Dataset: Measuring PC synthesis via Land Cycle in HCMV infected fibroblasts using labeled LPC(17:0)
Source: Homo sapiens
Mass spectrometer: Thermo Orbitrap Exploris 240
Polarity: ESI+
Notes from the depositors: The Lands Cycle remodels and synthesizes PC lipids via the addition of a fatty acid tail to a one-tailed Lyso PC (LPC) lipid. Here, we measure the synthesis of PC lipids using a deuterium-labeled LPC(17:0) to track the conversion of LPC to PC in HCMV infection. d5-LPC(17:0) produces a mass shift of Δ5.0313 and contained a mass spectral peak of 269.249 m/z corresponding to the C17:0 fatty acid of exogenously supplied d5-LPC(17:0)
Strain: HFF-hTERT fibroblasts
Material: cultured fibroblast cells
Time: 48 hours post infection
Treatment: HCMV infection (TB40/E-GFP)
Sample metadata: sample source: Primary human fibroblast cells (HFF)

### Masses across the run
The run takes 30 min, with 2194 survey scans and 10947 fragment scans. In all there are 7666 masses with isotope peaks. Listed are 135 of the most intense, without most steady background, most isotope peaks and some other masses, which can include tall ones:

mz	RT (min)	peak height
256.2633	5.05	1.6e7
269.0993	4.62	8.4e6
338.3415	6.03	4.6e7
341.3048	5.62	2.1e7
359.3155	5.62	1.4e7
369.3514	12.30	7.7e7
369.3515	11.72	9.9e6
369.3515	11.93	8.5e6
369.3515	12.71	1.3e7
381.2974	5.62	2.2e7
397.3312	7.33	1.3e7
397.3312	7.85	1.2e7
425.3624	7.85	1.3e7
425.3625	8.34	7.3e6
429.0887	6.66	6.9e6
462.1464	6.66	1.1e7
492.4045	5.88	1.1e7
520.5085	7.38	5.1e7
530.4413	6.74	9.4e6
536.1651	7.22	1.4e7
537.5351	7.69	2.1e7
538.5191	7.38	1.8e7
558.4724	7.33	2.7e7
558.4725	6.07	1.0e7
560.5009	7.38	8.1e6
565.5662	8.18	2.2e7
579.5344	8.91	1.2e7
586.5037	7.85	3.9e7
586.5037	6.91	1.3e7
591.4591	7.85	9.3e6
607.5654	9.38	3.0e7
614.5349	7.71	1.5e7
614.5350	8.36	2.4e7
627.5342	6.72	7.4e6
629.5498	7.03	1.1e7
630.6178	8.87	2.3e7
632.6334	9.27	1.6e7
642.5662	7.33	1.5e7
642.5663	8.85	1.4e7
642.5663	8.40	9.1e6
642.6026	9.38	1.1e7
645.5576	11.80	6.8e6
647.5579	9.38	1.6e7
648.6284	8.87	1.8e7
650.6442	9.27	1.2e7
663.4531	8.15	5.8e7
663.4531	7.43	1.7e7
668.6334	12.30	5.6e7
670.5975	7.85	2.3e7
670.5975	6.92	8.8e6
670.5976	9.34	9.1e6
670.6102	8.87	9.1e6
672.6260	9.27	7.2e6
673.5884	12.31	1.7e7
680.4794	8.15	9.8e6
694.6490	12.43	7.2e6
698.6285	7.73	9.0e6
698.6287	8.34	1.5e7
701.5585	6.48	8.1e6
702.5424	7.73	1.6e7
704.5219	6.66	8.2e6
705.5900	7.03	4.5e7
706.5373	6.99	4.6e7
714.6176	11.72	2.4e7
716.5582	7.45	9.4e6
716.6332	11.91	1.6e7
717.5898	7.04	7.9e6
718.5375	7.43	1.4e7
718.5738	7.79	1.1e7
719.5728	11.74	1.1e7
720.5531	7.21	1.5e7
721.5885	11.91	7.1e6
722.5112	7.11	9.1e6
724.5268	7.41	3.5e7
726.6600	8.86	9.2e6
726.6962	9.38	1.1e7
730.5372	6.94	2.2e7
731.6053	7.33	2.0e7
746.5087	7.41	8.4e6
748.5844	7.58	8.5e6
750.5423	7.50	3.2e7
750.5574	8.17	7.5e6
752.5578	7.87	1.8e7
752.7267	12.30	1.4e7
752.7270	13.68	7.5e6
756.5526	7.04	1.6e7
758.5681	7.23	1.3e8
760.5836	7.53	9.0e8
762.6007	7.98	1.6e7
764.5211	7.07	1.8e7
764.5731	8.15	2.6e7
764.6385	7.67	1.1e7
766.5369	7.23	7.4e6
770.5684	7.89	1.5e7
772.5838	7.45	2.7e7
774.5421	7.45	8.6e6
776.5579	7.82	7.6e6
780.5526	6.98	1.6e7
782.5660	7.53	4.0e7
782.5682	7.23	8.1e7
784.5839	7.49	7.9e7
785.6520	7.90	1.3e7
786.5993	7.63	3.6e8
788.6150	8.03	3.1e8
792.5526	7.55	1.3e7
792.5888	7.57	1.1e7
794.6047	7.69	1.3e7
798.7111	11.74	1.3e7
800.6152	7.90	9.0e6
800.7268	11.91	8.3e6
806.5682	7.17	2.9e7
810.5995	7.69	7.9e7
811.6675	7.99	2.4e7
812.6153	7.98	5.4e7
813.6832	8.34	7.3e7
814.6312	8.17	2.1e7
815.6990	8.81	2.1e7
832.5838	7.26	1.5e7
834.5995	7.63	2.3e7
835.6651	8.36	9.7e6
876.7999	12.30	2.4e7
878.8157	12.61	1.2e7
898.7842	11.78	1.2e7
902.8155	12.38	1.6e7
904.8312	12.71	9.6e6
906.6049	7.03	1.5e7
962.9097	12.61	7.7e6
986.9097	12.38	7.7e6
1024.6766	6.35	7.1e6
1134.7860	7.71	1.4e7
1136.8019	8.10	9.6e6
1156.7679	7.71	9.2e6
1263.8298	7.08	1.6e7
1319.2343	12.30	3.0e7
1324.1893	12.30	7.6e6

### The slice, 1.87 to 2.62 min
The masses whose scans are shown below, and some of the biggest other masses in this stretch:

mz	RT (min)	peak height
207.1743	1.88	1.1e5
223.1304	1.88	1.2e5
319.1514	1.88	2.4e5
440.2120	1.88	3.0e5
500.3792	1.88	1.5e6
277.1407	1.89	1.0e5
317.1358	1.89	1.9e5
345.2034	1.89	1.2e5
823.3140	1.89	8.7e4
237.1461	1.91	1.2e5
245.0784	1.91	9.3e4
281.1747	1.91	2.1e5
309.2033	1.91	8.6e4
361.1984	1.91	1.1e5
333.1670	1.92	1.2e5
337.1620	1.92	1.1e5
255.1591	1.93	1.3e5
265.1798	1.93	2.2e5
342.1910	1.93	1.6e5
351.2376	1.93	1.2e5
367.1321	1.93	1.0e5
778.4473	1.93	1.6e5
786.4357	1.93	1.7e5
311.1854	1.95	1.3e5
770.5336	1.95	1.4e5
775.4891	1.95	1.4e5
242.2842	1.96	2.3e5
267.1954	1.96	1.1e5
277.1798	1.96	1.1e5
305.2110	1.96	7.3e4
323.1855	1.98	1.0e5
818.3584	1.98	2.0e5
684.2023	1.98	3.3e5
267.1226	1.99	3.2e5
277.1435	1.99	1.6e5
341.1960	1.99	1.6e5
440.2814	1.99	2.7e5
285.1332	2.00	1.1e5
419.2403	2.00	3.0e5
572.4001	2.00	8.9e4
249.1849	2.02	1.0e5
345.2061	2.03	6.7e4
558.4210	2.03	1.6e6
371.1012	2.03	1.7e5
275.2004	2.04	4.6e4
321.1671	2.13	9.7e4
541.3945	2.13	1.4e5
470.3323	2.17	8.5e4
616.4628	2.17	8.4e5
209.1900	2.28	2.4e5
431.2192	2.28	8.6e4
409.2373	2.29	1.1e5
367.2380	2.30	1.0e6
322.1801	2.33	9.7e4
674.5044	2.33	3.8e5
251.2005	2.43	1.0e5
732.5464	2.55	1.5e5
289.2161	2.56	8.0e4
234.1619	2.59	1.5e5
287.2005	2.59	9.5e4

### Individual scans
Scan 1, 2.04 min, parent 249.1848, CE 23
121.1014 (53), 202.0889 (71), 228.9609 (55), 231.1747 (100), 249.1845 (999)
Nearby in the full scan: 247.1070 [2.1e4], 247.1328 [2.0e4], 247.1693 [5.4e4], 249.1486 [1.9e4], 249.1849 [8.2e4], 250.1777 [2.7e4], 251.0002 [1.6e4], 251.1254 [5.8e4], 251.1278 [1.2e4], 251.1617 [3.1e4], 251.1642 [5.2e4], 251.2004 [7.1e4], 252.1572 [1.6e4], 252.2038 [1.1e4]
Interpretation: Ion formula C16H25O2+; adduct and structure open. Confidence 0.97.
Structure candidates for C16H24O2 [M+H]+, most likely first: 6,8-dimethyl-1-oxacyclopentadeca-3,9,11-trien-2-one, CC1C=CC=CCCCOC(=O)C=CCC(C)C1 (28%); 2,4,6-tri(propan-2-yl)benzoic acid, CC(C)c1cc(C(C)C)c(C(=O)O)c(C(C)C)c1 (8%); other (64%)
Peaks: m/z 121.1014 C9H13+; m/z 231.1747 C16H23O+ (loss of H2O); m/z 249.1845 C16H25O2+ (precursor)

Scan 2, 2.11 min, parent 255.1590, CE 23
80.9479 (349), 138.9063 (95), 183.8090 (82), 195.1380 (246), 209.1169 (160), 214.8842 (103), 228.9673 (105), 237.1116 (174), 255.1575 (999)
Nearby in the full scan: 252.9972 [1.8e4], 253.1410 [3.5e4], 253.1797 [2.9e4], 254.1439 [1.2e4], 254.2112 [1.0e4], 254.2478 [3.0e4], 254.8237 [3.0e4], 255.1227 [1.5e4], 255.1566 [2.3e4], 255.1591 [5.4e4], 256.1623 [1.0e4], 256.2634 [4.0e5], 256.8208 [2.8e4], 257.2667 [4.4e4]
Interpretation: Neutral losses: C2H6O to 209.1169, C2H4O2 to 195.1380. No confident formula. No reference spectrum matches. The spectrum may be mixed.

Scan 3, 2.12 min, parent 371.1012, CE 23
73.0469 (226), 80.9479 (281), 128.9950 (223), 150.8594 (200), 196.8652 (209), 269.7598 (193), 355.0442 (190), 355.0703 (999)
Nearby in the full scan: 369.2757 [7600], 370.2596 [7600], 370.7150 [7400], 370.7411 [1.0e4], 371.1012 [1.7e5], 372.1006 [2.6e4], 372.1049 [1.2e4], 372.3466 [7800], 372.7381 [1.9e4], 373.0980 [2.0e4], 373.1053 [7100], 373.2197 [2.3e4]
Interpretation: Likely siloxane background ion. A better scan would help confirm this. Confidence 0.93.

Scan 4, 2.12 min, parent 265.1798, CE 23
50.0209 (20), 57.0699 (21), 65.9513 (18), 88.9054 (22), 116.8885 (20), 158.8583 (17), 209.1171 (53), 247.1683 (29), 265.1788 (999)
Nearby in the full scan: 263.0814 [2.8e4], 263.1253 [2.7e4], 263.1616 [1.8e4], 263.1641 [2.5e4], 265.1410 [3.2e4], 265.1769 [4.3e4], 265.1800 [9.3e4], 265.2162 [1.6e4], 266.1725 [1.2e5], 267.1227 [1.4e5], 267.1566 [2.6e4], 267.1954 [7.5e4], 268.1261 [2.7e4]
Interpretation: Ion formula probably C16H25O3+. Confidence 0.73.
Structure candidates for C16H24O3 [M+H]+, most likely first: Methyl 3,5-di-tert-butyl-4-hydroxybenzoate, COC(=O)c1cc(C(C)(C)C)c(O)c(C(C)(C)C)c1 (14%); CC(=O)c1c(O)c(C(C)(C)C)cc(C(C)(C)C)c1O (4%); (3,5-ditert-butylphenyl) methyl carbonate, COC(=O)Oc1cc(C(C)(C)C)cc(C(C)(C)C)c1 (3%); other (79%)
Peaks: m/z 57.0699 C4H9+; m/z 209.1171 C12H17O3+ (loss of C4H8); m/z 247.1683 C16H23O2+ (loss of H2O); m/z 265.1788 C16H25O3+ (precursor)

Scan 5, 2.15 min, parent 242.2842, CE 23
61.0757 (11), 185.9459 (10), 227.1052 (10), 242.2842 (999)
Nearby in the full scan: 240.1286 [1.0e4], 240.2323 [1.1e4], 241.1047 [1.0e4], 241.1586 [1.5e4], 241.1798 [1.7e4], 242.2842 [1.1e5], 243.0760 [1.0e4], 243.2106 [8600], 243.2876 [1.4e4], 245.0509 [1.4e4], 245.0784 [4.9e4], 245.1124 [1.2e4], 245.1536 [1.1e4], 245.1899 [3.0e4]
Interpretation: Ion formula probably C16H36N+.

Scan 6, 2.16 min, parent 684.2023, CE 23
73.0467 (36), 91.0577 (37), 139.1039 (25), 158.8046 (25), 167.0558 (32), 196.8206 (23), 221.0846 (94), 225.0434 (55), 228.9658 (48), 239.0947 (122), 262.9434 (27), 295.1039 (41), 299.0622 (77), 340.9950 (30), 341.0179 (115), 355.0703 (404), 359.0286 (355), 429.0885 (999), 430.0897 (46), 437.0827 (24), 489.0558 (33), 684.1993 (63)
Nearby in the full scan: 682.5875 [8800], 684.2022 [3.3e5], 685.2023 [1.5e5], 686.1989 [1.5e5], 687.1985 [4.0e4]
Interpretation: Likely siloxane background ion. Confidence 0.95.

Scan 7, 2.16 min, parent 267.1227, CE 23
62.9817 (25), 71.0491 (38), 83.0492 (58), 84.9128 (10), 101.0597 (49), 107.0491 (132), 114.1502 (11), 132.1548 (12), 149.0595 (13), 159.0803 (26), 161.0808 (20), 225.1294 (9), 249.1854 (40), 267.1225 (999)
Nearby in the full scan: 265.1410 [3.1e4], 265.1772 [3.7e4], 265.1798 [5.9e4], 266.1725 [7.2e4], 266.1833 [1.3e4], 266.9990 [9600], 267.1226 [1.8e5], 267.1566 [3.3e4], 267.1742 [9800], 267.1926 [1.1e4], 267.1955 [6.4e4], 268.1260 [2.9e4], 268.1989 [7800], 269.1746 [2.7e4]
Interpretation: Ion C14H19O5+, likely [M+H]+ of C14H18O5; structure open. Confidence 0.76.
Structure candidates for C14H18O5 [M+H]+, most likely first: COC1CC(O)C2OC(c3ccccc3)OCC2O1 (9%); Methyl 4,6-O-benzylidene-3-deoxy-a-glucopyranoside, COC1OC2COC(c3ccccc3)OC2CC1O (8%); CC1OC2COC(c3ccccc3)OC2C(O)C1O (5%); O=C(CCc1ccc(O)cc1)OCC1(CO)COC1 (in silico) (4%); [5-(hydroxymethyl)-2-phenyl-1,3-dioxan-5-yl]methyl acetate, CC(=O)OCC1(CO)COC(c2ccccc2)OC1 (in silico) (3%); other (71%)
Peaks: m/z 71.0491 C4H7O+; m/z 83.0492 C5H7O+; m/z 101.0597 C5H9O2+; m/z 107.0491 C7H7O+; m/z 149.0595 C9H9O2+; m/z 159.0803 C11H11O+; m/z 161.0808 C7H13O4+; m/z 267.1225 C14H19O5+ (precursor)

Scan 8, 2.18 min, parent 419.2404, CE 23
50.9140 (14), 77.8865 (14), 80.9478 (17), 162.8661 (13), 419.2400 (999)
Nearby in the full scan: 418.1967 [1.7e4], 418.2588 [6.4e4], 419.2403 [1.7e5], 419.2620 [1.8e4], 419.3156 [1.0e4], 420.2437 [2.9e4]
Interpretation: Ion formula probably C22H36NaO6+. This ion alone may not settle the call.

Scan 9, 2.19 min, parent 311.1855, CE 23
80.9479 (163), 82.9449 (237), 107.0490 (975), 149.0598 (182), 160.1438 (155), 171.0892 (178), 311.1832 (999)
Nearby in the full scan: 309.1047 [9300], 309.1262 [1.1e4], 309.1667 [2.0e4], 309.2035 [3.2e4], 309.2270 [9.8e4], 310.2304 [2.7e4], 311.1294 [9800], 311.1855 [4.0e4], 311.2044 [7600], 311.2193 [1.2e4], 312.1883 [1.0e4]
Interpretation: Ion formula probably C17H27O5+. This ion alone may not settle the call. Confidence 0.77.
Peaks: m/z 107.0490 C7H7O+; m/z 149.0598 C9H9O2+; m/z 311.1832 C17H27O5+ (precursor)

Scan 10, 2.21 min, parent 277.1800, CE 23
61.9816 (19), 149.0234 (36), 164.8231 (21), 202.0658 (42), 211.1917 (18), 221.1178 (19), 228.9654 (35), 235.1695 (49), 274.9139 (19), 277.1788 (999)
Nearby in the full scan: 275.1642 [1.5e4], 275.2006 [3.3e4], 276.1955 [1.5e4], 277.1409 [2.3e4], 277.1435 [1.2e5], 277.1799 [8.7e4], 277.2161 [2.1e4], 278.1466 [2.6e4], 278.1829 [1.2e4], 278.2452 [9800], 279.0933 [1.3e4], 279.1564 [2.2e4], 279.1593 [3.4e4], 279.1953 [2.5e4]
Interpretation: Ion formula C17H25O3+; adduct and structure open. A better scan would help confirm this. The spectrum may be mixed.

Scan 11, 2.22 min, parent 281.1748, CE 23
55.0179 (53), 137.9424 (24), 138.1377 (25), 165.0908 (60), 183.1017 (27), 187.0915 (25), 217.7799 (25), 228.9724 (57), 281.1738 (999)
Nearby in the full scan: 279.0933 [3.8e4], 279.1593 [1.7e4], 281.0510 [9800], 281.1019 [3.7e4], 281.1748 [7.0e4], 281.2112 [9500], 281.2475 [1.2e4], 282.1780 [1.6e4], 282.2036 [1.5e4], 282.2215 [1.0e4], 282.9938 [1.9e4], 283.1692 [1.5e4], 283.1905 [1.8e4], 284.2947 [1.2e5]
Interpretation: Ion formula probably C16H25O4+.

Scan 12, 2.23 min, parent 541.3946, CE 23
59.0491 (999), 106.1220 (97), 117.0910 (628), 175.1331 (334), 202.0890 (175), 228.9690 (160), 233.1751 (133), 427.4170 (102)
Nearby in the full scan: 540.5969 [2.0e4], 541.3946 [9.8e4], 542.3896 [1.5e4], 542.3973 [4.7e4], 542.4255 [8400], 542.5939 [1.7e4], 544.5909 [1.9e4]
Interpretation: Likely PPG (9), CC(O)COC(C)COC(C)COC(C)COC(C)COC(C)COC(C)COC(C)COC(C)CO (C27H56O10, [M+H]+). Confidence 0.89. Likely class: Organooxygen compounds.
Structure candidates for C27H56O10 [M+H]+, most likely first: PPG (9), CC(O)COC(C)COC(C)COC(C)COC(C)COC(C)COC(C)COC(C)COC(C)CO (89%); other (11%)
Peaks: m/z 59.0491 C3H7O+; m/z 117.0910 C6H13O2+; m/z 175.1331 C9H19O3+; m/z 233.1751 C12H25O4+

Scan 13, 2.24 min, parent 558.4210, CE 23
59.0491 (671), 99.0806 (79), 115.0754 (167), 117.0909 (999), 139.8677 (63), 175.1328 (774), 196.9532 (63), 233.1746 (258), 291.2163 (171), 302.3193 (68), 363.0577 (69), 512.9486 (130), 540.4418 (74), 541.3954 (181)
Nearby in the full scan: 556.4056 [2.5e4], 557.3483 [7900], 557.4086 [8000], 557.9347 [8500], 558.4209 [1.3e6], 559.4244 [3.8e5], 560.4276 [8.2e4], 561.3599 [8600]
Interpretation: Elutes with scan 12, and together they fit one molecule, C27H56O10, as [M+H]+ there and [M+NH4]+ here. Likely PPG (9), CC(O)COC(C)COC(C)COC(C)COC(C)COC(C)COC(C)COC(C)COC(C)CO (C27H56O10, [M+NH4]+). Confidence 0.86. Likely class: Organooxygen compounds.
Structure candidates for C27H56O10 [M+NH4]+, most likely first: PPG (9), CC(O)COC(C)COC(C)COC(C)COC(C)COC(C)COC(C)COC(C)COC(C)CO (86%); other (14%)
Peaks: m/z 59.0491 C3H7O+; m/z 99.0806 C6H11O+; m/z 115.0754 C6H11O2+; m/z 117.0909 C6H13O2+; m/z 175.1328 C9H19O3+; m/z 233.1746 C12H25O4+; m/z 291.2163 C15H31O5+; m/z 541.3954 C27H57O10+ (loss of NH3)

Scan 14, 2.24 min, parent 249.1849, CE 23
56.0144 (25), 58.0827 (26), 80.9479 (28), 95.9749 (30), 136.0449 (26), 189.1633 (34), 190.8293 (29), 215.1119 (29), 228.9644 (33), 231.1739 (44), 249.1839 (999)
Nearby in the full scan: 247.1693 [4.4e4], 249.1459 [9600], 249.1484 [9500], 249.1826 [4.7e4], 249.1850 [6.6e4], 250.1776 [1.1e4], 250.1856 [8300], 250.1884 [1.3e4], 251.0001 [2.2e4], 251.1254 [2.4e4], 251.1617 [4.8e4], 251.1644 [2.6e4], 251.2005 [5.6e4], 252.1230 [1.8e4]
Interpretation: Ion formula C16H25O2+; adduct and structure open. The spectrum may be mixed.

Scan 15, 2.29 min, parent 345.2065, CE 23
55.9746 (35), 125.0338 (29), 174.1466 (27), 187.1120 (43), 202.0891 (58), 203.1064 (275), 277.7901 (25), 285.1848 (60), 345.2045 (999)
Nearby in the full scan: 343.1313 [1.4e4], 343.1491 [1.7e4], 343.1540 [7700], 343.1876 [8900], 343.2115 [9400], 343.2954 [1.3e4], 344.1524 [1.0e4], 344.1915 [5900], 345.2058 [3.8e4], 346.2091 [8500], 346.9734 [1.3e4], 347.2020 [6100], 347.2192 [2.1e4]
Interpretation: Ion formula probably C21H29O4+. A better scan would help confirm this. Confidence 0.81.
Peaks: m/z 187.1120 C13H15O+; m/z 203.1064 C13H15O2+; m/z 285.1848 C19H25O2+ (loss of C2H4O2); m/z 345.2045 C21H29O4+ (precursor)

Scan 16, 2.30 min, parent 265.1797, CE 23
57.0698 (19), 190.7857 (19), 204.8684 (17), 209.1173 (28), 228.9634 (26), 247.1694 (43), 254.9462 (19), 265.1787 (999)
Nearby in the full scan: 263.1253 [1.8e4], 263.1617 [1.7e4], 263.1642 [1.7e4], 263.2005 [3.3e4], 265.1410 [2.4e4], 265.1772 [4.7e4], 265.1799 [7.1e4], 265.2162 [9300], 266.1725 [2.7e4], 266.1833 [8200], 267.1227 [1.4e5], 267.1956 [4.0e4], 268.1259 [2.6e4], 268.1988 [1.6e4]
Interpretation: Ion formula probably C16H25O3+. Confidence 0.73. The spectrum may be mixed.
Structure candidates for C16H24O3 [M+H]+, most likely first: CC(=O)c1c(O)c(C(C)(C)C)cc(C(C)(C)C)c1O (11%); CC(C)(C)C(=O)Oc1ccc(C(O)C(C)(C)C)cc1 (3%); 3,5-ditert-butyl-4-methoxybenzoic acid, COc1c(C(C)(C)C)cc(C(=O)O)cc1C(C)(C)C (3%); other (83%)
Peaks: m/z 57.0698 C4H9+; m/z 209.1173 C12H17O3+ (loss of C4H8); m/z 247.1694 C16H23O2+ (loss of H2O); m/z 265.1787 C16H25O3+ (precursor)

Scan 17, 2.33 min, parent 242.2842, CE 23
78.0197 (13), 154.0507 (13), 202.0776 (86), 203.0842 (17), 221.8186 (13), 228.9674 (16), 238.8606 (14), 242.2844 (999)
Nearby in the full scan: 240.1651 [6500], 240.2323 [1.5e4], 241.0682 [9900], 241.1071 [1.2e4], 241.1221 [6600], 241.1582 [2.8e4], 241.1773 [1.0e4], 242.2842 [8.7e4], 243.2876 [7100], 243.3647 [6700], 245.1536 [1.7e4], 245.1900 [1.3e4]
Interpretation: Ion formula probably C16H36N+.

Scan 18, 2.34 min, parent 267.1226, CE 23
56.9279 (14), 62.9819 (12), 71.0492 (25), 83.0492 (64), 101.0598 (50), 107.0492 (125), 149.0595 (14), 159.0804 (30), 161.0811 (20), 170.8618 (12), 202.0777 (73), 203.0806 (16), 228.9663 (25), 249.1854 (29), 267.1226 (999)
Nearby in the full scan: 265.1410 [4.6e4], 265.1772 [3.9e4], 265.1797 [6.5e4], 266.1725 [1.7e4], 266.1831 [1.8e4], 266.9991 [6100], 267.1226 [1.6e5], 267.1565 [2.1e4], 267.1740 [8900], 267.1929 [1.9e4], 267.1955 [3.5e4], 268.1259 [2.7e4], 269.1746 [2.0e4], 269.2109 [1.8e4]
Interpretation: Ion C14H19O5+, likely [M+H]+ of C14H18O5; structure open. Confidence 0.76.
Structure candidates for C14H18O5 [M+H]+, most likely first: COC1CC(O)C2OC(c3ccccc3)OCC2O1 (9%); Methyl 4,6-O-benzylidene-3-deoxy-a-glucopyranoside, COC1OC2COC(c3ccccc3)OC2CC1O (8%); CC1OC2COC(c3ccccc3)OC2C(O)C1O (5%); O=C(CCc1ccc(O)cc1)OCC1(CO)COC1 (in silico) (4%); [5-(hydroxymethyl)-2-phenyl-1,3-dioxan-5-yl]methyl acetate, CC(=O)OCC1(CO)COC(c2ccccc2)OC1 (in silico) (3%); other (71%)
Peaks: m/z 71.0492 C4H7O+; m/z 83.0492 C5H7O+; m/z 101.0598 C5H9O2+; m/z 107.0492 C7H7O+; m/z 149.0595 C9H9O2+; m/z 159.0804 C11H11O+; m/z 161.0811 C7H13O4+; m/z 267.1226 C14H19O5+ (precursor)

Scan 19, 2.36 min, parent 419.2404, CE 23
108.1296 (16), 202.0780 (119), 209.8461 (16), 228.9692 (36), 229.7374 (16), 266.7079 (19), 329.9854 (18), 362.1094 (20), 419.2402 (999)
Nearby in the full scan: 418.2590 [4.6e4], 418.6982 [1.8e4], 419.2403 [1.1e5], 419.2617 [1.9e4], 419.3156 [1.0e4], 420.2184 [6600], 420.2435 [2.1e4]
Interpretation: Ion formula probably C22H36NaO6+. This ion alone may not settle the call.

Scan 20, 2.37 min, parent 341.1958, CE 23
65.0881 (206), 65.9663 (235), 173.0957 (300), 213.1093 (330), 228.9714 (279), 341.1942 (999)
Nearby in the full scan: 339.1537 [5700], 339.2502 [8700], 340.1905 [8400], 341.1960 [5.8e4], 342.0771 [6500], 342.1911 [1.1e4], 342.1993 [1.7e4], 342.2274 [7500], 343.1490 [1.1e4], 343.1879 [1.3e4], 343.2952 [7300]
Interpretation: Ion formula probably C18H29O6+. This ion alone may not settle the call.

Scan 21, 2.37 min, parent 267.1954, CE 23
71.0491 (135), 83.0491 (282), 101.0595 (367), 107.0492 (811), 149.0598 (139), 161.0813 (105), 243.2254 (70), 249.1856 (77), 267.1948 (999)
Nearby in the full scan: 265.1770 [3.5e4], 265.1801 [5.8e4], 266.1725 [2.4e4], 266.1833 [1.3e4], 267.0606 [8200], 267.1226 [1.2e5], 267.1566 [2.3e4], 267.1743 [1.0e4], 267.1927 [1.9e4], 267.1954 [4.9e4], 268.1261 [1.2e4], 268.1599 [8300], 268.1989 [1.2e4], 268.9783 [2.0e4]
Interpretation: Ion formula probably C16H27O3+. Confidence 0.85. The spectrum may be mixed.
Peaks: m/z 71.0491 C4H7O+; m/z 83.0491 C5H7O+; m/z 101.0595 C5H9O2+; m/z 107.0492 C7H7O+; m/z 249.1856 C16H25O2+ (loss of H2O); m/z 267.1948 C16H27O3+ (precursor)

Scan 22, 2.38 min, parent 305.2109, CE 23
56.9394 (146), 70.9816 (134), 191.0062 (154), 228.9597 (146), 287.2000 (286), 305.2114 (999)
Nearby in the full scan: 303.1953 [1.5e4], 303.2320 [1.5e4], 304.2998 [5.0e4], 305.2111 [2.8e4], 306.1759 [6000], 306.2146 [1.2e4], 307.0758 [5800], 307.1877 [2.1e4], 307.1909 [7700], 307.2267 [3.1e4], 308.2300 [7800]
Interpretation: Ion C19H29O3+, likely [M+H]+ of C19H28O3; structure open.

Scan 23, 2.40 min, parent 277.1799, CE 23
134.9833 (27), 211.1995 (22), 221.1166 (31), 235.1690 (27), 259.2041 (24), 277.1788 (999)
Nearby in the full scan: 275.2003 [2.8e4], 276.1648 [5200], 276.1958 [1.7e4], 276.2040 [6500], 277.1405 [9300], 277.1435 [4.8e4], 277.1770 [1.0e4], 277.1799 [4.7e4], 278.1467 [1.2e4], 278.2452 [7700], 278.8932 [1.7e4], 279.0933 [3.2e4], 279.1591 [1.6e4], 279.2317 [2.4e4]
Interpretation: Ion formula probably C17H25O3+. The spectrum may be mixed.

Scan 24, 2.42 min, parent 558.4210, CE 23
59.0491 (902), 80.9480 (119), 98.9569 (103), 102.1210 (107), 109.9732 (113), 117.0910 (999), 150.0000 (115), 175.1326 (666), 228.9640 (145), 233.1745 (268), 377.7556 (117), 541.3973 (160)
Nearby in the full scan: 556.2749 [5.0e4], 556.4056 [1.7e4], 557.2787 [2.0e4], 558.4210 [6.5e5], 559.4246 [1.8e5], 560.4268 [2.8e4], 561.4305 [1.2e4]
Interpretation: Elutes with scan 12, and together they fit one molecule, C27H56O10, as [M+H]+ there and [M+NH4]+ here. Likely PPG (9), CC(O)COC(C)COC(C)COC(C)COC(C)COC(C)COC(C)COC(C)COC(C)CO (C27H56O10, [M+NH4]+). Confidence 0.84.
Structure candidates for C27H56O10 [M+NH4]+, most likely first: PPG (9), CC(O)COC(C)COC(C)COC(C)COC(C)COC(C)COC(C)COC(C)COC(C)CO (84%); other (16%)
Peaks: m/z 59.0491 C3H7O+; m/z 117.0910 C6H13O2+; m/z 175.1326 C9H19O3+; m/z 233.1745 C12H25O4+

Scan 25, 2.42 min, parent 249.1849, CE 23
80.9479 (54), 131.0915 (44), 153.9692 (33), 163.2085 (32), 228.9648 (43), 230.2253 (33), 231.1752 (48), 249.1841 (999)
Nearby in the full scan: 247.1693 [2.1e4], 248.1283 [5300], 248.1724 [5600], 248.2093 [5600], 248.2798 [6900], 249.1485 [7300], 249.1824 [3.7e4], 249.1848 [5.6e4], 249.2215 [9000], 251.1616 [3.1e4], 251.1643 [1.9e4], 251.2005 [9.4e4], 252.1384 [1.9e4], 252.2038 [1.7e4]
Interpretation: Ion formula C16H25O2+; adduct and structure open. A better scan would help confirm this.

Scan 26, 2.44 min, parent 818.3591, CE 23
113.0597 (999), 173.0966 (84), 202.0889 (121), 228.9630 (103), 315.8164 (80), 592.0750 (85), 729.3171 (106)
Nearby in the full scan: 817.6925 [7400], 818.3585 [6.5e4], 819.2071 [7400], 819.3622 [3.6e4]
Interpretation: Ion formula probably C41H56NO16+. Confidence 0.57.
Peaks: m/z 113.0597 C6H9O2+; m/z 173.0966 C12H13O+

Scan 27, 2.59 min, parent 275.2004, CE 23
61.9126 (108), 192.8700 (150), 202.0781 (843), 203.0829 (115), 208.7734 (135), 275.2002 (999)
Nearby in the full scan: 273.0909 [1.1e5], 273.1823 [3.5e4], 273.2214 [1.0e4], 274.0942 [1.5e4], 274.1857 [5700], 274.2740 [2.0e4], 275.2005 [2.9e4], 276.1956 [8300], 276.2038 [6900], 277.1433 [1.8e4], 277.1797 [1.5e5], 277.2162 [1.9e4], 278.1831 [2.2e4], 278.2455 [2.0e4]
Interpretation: Ion formula probably C18H27O2+.

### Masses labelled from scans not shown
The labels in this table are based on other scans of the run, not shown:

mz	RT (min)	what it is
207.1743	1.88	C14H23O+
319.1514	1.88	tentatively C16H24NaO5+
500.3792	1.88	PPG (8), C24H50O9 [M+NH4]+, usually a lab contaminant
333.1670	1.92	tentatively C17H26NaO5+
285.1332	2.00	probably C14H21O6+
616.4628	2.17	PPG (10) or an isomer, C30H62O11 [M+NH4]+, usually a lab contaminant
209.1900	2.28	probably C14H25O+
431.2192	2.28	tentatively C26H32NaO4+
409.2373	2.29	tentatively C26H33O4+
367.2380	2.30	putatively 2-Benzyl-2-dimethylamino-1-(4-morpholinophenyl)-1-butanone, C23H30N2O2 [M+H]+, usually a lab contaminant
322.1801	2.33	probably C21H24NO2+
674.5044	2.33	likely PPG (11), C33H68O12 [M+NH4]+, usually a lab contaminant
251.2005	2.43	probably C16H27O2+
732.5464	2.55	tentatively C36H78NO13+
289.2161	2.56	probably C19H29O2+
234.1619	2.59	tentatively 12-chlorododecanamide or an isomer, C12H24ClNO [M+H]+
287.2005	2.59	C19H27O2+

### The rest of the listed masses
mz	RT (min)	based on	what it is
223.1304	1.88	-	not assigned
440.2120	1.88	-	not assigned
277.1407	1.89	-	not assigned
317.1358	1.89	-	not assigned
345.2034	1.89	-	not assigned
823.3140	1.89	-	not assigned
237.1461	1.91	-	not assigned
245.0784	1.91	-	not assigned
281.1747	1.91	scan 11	tentatively C16H25O4+
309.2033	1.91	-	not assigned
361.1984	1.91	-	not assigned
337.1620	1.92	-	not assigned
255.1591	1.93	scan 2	not assigned
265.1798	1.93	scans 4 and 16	tentatively C16H25O3+
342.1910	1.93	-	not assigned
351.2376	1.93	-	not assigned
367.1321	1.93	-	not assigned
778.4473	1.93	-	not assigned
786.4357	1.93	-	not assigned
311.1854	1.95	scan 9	tentatively C17H27O5+
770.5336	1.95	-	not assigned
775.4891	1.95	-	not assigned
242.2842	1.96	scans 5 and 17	tentatively C16H36N+
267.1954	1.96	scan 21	tentatively C16H27O3+ (the spectrum may be mixed)
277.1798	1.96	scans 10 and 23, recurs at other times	probably C17H25O3+ (the spectrum may be mixed) (perhaps background, or a peak's tail)
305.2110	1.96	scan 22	probably C19H28O3 [M+H]+
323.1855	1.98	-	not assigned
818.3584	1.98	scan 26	tentatively C41H56NO16+
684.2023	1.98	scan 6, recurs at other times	probably a siloxane background ion (perhaps background, or a peak's tail)
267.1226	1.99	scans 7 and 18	probably C14H18O5 [M+H]+
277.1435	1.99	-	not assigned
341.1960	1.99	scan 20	tentatively C18H29O6+
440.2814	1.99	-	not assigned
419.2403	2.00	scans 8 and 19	tentatively C22H36NaO6+
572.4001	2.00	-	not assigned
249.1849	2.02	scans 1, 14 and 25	C16H25O2+
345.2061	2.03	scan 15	tentatively C21H29O4+
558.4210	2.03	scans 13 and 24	likely PPG (9), C27H56O10 [M+NH4]+, usually a lab contaminant
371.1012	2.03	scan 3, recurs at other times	probably a siloxane background ion (perhaps background, or a peak's tail)
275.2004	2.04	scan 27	tentatively C18H27O2+
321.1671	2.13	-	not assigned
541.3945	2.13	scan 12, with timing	probably [M+H]+ of the molecule that gives 558.4210 (likely PPG (9)), usually a lab contaminant
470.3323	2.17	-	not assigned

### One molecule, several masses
- At 2.03 min, 2 masses probably come from one molecule, likely PPG (9) (C27H56O10), usually a lab contaminant: 558.4210 [M+NH4]+ and 541.3945 [M+H]+.